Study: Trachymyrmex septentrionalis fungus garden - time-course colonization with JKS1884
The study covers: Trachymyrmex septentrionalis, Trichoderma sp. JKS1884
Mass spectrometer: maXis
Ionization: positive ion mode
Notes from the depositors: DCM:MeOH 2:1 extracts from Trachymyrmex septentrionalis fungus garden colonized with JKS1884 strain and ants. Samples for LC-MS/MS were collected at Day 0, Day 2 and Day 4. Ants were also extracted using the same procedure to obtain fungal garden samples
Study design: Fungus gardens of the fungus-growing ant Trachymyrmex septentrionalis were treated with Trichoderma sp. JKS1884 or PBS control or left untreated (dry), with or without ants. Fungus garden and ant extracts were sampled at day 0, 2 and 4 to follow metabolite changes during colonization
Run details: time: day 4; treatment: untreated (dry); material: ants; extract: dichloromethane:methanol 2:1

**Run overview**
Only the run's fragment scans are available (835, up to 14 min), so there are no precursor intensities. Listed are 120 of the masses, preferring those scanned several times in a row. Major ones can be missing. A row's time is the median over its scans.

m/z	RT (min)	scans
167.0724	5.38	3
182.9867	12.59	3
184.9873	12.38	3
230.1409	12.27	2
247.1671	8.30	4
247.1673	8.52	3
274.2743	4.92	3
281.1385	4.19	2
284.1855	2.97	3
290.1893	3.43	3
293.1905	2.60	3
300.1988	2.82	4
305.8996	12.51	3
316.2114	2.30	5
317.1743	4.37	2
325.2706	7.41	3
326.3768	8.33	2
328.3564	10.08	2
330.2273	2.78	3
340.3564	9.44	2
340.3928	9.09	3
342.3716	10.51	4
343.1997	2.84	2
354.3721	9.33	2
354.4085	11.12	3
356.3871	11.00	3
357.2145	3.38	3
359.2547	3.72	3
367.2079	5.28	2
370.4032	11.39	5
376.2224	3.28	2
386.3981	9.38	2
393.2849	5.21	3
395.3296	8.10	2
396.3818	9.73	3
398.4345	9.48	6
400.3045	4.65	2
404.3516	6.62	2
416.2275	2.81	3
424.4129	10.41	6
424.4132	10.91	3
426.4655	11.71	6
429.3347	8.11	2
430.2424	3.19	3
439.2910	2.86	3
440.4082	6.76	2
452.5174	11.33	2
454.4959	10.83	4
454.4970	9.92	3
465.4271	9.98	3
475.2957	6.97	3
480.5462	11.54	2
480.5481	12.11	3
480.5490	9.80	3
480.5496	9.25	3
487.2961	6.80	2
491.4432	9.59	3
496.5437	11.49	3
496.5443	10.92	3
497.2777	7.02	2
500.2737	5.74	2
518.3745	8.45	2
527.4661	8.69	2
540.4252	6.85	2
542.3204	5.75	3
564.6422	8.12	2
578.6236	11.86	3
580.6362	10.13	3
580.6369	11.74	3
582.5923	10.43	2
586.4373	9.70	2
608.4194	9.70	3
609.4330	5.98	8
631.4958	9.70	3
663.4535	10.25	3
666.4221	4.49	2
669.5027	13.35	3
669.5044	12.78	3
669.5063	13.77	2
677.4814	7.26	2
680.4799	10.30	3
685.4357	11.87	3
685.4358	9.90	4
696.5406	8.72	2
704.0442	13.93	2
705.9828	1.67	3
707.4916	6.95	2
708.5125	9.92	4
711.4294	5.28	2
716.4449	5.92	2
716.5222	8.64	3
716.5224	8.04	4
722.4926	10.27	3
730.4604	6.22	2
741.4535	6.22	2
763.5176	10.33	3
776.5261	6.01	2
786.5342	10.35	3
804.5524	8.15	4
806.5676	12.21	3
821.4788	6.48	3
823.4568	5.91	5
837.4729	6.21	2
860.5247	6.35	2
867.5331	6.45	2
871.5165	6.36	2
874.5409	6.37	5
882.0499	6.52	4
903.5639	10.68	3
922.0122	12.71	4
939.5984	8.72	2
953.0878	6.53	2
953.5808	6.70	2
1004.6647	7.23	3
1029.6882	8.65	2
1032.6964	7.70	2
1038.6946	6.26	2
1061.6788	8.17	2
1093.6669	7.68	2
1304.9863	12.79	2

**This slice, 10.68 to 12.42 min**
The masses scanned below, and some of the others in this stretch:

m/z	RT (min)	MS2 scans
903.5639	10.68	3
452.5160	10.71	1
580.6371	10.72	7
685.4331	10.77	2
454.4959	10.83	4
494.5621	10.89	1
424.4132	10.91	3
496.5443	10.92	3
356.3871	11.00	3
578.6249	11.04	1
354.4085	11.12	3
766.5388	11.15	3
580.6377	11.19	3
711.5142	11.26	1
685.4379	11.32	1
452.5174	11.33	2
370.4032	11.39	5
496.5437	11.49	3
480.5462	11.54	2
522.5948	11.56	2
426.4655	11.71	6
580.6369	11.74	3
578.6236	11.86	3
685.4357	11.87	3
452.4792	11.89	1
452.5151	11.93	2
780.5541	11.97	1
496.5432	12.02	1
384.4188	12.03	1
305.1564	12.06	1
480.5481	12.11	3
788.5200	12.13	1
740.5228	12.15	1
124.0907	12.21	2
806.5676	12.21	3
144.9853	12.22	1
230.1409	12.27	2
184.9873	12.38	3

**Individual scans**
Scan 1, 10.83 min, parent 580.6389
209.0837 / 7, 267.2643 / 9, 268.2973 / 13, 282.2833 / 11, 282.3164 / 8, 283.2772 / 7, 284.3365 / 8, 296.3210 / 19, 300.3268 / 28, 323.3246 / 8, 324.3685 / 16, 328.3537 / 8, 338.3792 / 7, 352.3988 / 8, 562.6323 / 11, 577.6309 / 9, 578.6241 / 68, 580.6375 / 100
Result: Precursor loses H2O to 562.6323. Tentative formulas, best first: C39H82NO+ 0.40.

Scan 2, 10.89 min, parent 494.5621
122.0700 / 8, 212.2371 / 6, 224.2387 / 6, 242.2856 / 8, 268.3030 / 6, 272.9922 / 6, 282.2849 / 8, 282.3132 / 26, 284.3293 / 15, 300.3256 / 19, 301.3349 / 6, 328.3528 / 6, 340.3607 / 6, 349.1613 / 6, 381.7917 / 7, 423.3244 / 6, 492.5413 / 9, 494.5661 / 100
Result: Best ion formula, uncertain: C34H72N+. This scan alone may not settle the call.

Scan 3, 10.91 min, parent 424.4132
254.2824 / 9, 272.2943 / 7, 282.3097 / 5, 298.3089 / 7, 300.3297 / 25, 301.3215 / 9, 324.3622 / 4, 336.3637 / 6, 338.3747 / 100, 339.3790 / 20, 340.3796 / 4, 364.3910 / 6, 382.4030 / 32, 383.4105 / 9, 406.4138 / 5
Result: Best ion formula, uncertain: C27H54NO2+. This scan alone may not settle the call. Some main peaks are unassigned, so the spectrum may be mixed.

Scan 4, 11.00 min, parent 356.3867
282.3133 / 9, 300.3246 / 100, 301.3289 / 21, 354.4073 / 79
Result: Best ion formula, uncertain: C23H50NO+. May be an in-source fragment.

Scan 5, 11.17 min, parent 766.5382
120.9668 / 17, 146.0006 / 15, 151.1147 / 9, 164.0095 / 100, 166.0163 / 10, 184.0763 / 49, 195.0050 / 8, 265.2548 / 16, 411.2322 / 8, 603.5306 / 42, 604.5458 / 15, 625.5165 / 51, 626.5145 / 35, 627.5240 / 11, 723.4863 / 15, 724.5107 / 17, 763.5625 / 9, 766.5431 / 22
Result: Best ion formula, uncertain: C41H78NNaO8P+. Likely class: Glycerophospholipids.
Peak formulas, by exact mass: 146.0006: C4H5NO3P+ | 164.0095: C2H8NNaO4P+ | 184.0763: C12H10NO+ | 265.2548: C18H33O+ | 625.5165: C39H70NaO4+ loss of C2H8NO4P | 723.4863: C38H71NNaO8P+• | 766.5431: C41H78NNaO8P+ precursor

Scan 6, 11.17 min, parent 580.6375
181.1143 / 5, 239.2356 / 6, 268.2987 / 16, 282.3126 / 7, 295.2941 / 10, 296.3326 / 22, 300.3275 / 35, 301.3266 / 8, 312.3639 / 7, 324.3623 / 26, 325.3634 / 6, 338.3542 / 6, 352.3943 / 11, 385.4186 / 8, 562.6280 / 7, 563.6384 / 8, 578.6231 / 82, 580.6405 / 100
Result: Best ion formula, uncertain: C39H82NO+.

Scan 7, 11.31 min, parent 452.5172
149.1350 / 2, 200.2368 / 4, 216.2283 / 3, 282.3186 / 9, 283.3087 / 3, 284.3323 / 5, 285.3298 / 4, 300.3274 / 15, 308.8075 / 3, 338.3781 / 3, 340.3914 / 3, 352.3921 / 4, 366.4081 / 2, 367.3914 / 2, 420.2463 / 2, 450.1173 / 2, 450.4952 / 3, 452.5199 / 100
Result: Best ion formula, uncertain: C31H66N+.

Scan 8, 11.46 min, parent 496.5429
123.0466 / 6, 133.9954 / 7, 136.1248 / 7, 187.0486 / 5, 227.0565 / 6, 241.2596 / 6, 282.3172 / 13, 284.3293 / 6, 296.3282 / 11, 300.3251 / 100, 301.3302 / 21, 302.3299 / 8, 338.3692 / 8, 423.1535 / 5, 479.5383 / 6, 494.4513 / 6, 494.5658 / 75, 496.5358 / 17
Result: Best ion formula, uncertain: C33H70NO+. This scan alone may not settle the call.

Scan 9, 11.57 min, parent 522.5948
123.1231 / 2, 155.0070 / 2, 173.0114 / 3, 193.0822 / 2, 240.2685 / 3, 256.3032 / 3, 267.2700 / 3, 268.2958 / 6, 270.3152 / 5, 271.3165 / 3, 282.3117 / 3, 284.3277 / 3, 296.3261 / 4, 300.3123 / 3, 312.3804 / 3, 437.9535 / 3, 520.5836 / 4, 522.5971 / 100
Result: Best ion formula, uncertain: C36H76N+.

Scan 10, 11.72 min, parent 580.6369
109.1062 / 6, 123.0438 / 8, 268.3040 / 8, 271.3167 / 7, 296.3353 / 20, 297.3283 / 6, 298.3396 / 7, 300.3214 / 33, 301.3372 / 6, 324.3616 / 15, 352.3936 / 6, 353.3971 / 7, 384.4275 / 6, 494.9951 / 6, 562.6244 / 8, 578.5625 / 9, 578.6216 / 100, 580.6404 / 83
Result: Best ion formula, uncertain: C39H82NO+. This scan alone may not settle the call.

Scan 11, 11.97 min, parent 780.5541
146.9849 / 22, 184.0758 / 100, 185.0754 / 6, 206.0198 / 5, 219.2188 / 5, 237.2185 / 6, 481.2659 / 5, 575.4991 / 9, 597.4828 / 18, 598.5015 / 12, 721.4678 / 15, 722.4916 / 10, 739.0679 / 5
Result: Best ion formula, uncertain: C42H80NNaO8P+. Likely class: Glycerophospholipids.
Peak formulas, by exact mass: 146.9849: C4H4O4P+ | 184.0758: C12H10NO+ | 206.0198: C4H10NNaO5P+ | 237.2185: C14H30NaO+

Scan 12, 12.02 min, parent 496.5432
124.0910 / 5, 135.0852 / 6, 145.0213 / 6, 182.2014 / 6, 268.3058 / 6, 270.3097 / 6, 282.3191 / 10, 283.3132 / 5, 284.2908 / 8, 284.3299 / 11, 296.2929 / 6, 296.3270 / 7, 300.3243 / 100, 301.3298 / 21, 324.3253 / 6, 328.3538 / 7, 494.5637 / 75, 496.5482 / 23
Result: The ion is C33H70NO+. This scan alone may not settle the call.

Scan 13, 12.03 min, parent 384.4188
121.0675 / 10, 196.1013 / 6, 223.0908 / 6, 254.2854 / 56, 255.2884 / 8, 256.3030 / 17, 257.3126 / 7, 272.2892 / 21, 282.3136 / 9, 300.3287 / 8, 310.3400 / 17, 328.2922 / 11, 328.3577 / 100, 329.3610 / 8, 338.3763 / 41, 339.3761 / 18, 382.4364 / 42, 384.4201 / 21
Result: Best ion formula, uncertain: C25H54NO+. This scan alone may not settle the call.

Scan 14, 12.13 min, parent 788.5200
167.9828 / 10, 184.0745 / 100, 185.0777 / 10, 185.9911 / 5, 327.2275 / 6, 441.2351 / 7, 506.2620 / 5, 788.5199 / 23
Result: The ion is best explained as C45H75NO8P+.
Peak formulas, by exact mass: 184.0745: C5H15NO4P+ | 788.5199: C45H75NO8P+ precursor

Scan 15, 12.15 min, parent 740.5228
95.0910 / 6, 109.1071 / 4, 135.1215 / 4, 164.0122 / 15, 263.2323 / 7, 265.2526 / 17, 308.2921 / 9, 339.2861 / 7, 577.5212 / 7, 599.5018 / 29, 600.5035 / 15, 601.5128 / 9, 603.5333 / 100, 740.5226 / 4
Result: Ion C41H75NO8P+, likely [M+H]+ of C41H74NO8P; structure open. Likely class: Glycerophospholipids. This scan alone may not settle the call.
Peak formulas, by exact mass: 164.0122: C4H7NO4P+ | 265.2526: C18H33O+ | 577.5212: C37H69O4+ loss of C4H6NO4P | 600.5035: C38H66NO4+ loss of C3H9O4P | 740.5226: C41H75NO8P+ precursor

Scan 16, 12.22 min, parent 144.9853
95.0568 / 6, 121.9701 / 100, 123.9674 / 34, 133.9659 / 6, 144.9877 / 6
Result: Likely inorganic or metal-containing ion. This scan alone may not settle the call.

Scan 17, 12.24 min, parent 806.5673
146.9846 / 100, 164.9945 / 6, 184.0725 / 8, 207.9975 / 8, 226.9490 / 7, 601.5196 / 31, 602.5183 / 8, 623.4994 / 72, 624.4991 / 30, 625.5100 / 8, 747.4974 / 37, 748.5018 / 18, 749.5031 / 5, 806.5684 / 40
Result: Best ion formula, uncertain: C44H82NNaO8P+. Likely class: Glycerophospholipids.
Peak formulas, by exact mass: 146.9846: C4H4O4P+ | 747.4974: C41H73NaO8P+ loss of C3H9N | 806.5684: C44H82NNaO8P+ precursor

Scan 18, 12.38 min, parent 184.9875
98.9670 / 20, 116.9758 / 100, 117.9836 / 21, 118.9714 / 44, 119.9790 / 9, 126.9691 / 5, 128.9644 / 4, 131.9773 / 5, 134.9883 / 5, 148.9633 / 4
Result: Likely inorganic or metal-containing ion.

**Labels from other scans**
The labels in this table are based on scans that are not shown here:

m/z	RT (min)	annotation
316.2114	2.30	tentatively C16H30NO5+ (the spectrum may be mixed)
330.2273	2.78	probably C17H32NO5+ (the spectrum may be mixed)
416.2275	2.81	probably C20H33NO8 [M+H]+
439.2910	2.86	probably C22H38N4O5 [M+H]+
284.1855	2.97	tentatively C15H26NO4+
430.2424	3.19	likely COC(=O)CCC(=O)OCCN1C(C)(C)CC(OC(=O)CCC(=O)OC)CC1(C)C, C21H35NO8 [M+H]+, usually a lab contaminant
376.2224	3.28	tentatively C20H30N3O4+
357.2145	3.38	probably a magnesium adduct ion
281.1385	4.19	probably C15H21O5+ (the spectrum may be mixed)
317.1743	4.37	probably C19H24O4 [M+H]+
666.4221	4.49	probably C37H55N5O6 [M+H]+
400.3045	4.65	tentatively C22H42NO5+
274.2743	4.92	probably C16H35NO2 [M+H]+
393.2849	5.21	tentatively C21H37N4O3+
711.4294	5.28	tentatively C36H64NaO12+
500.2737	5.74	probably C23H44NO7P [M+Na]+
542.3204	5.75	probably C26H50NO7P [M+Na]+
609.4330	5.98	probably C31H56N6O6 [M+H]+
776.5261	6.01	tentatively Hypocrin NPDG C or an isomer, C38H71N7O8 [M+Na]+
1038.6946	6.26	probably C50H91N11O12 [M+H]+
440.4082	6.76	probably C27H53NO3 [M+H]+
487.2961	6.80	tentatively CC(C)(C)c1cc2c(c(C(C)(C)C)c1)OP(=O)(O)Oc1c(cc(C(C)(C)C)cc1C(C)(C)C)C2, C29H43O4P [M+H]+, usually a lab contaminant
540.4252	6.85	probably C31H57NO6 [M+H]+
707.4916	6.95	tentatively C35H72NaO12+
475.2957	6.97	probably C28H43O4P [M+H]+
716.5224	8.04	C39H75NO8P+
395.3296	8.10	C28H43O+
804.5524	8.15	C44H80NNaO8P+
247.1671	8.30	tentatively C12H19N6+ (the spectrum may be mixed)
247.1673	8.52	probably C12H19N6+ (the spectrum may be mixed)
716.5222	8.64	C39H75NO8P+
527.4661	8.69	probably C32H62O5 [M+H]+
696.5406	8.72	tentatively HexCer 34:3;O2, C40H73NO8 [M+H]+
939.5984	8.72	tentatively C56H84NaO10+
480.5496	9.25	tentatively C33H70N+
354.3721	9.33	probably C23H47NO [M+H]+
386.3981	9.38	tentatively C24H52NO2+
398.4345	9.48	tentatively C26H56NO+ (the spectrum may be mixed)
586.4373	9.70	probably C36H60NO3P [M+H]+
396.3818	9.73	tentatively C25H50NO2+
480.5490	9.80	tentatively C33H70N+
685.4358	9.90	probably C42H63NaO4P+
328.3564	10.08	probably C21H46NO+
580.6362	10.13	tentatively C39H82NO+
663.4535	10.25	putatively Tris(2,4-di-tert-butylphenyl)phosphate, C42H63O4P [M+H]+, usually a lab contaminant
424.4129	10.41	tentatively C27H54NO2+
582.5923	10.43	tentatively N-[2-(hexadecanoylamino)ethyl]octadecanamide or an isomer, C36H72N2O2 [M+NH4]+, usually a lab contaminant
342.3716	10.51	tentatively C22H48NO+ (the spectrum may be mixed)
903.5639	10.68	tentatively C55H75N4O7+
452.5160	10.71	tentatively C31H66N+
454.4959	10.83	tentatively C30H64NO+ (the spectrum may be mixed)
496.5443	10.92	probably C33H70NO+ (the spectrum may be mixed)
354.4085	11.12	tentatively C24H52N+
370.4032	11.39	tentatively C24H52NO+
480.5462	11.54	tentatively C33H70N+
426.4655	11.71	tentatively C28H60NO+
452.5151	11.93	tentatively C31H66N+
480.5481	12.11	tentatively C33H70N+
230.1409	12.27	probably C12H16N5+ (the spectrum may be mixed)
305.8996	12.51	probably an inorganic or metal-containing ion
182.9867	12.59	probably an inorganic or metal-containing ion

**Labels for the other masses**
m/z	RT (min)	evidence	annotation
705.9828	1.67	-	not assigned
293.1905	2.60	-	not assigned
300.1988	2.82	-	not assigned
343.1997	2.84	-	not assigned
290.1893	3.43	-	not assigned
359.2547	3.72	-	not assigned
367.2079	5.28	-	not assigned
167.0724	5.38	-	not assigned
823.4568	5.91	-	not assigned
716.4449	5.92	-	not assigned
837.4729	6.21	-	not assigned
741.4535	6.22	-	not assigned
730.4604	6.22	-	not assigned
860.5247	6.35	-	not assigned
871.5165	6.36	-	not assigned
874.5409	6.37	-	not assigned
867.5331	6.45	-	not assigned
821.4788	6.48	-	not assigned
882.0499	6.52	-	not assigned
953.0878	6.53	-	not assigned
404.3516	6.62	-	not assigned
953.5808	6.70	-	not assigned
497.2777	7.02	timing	probably [M+Na]+ of the molecule that gives 475.2957 (C28H43O4P)
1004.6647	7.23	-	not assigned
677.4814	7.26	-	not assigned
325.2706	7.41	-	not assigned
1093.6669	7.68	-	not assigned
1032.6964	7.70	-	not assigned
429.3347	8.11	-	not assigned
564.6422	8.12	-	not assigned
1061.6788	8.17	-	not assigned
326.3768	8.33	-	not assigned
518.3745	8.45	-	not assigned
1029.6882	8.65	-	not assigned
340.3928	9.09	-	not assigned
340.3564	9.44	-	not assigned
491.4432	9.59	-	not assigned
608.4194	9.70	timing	probably [M+Na]+ of the molecule that gives 586.4373 (C36H60NO3P)
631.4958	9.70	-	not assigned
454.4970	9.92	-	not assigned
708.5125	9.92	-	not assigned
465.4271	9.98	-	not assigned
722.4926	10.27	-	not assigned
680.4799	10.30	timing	probably [M+NH4]+ of the molecule that gives 663.4535 (putatively Tris(2,4-di-tert-butylphenyl)phosphate), usually a lab contaminant
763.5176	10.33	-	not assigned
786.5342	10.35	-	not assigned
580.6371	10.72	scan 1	not assigned
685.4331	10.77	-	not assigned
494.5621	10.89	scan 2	tentatively C34H72N+
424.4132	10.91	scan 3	tentatively C27H54NO2+ (the spectrum may be mixed)
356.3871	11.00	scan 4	tentatively C23H50NO+
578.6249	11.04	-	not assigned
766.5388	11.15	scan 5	tentatively C41H78NNaO8P+
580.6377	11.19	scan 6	tentatively C39H82NO+
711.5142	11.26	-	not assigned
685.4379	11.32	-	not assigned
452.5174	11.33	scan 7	tentatively C31H66N+
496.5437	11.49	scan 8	tentatively C33H70NO+
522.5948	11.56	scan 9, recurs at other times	tentatively C36H76N+ (perhaps background, or a peak's tail)
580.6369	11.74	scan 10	tentatively C39H82NO+
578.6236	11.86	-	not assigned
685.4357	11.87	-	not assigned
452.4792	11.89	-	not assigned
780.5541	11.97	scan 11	tentatively C42H80NNaO8P+
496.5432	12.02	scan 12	probably C33H70NO+
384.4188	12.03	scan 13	tentatively C25H54NO+
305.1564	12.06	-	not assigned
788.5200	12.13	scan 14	C45H75NO8P+
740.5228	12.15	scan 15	probably C41H74NO8P [M+H]+
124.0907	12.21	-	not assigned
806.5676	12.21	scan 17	tentatively C44H82NNaO8P+
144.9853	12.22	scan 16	probably an inorganic or metal-containing ion
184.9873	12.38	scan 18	probably an inorganic or metal-containing ion
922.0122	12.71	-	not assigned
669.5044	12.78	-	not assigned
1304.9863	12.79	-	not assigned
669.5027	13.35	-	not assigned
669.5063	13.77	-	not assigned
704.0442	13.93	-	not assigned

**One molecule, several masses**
- At 6.97 min, 2 masses probably come from one molecule, C28H43O4P: 475.2957 [M+H]+ and 497.2777 [M+Na]+.
- At 9.70 min, 2 masses probably come from one molecule, C36H60NO3P: 586.4373 [M+H]+ and 608.4194 [M+Na]+.
- At 10.25 min, 2 masses probably come from one molecule, putatively Tris(2,4-di-tert-butylphenyl)phosphate (C42H63O4P), usually a lab contaminant: 663.4535 [M+H]+ and 680.4799 [M+NH4]+.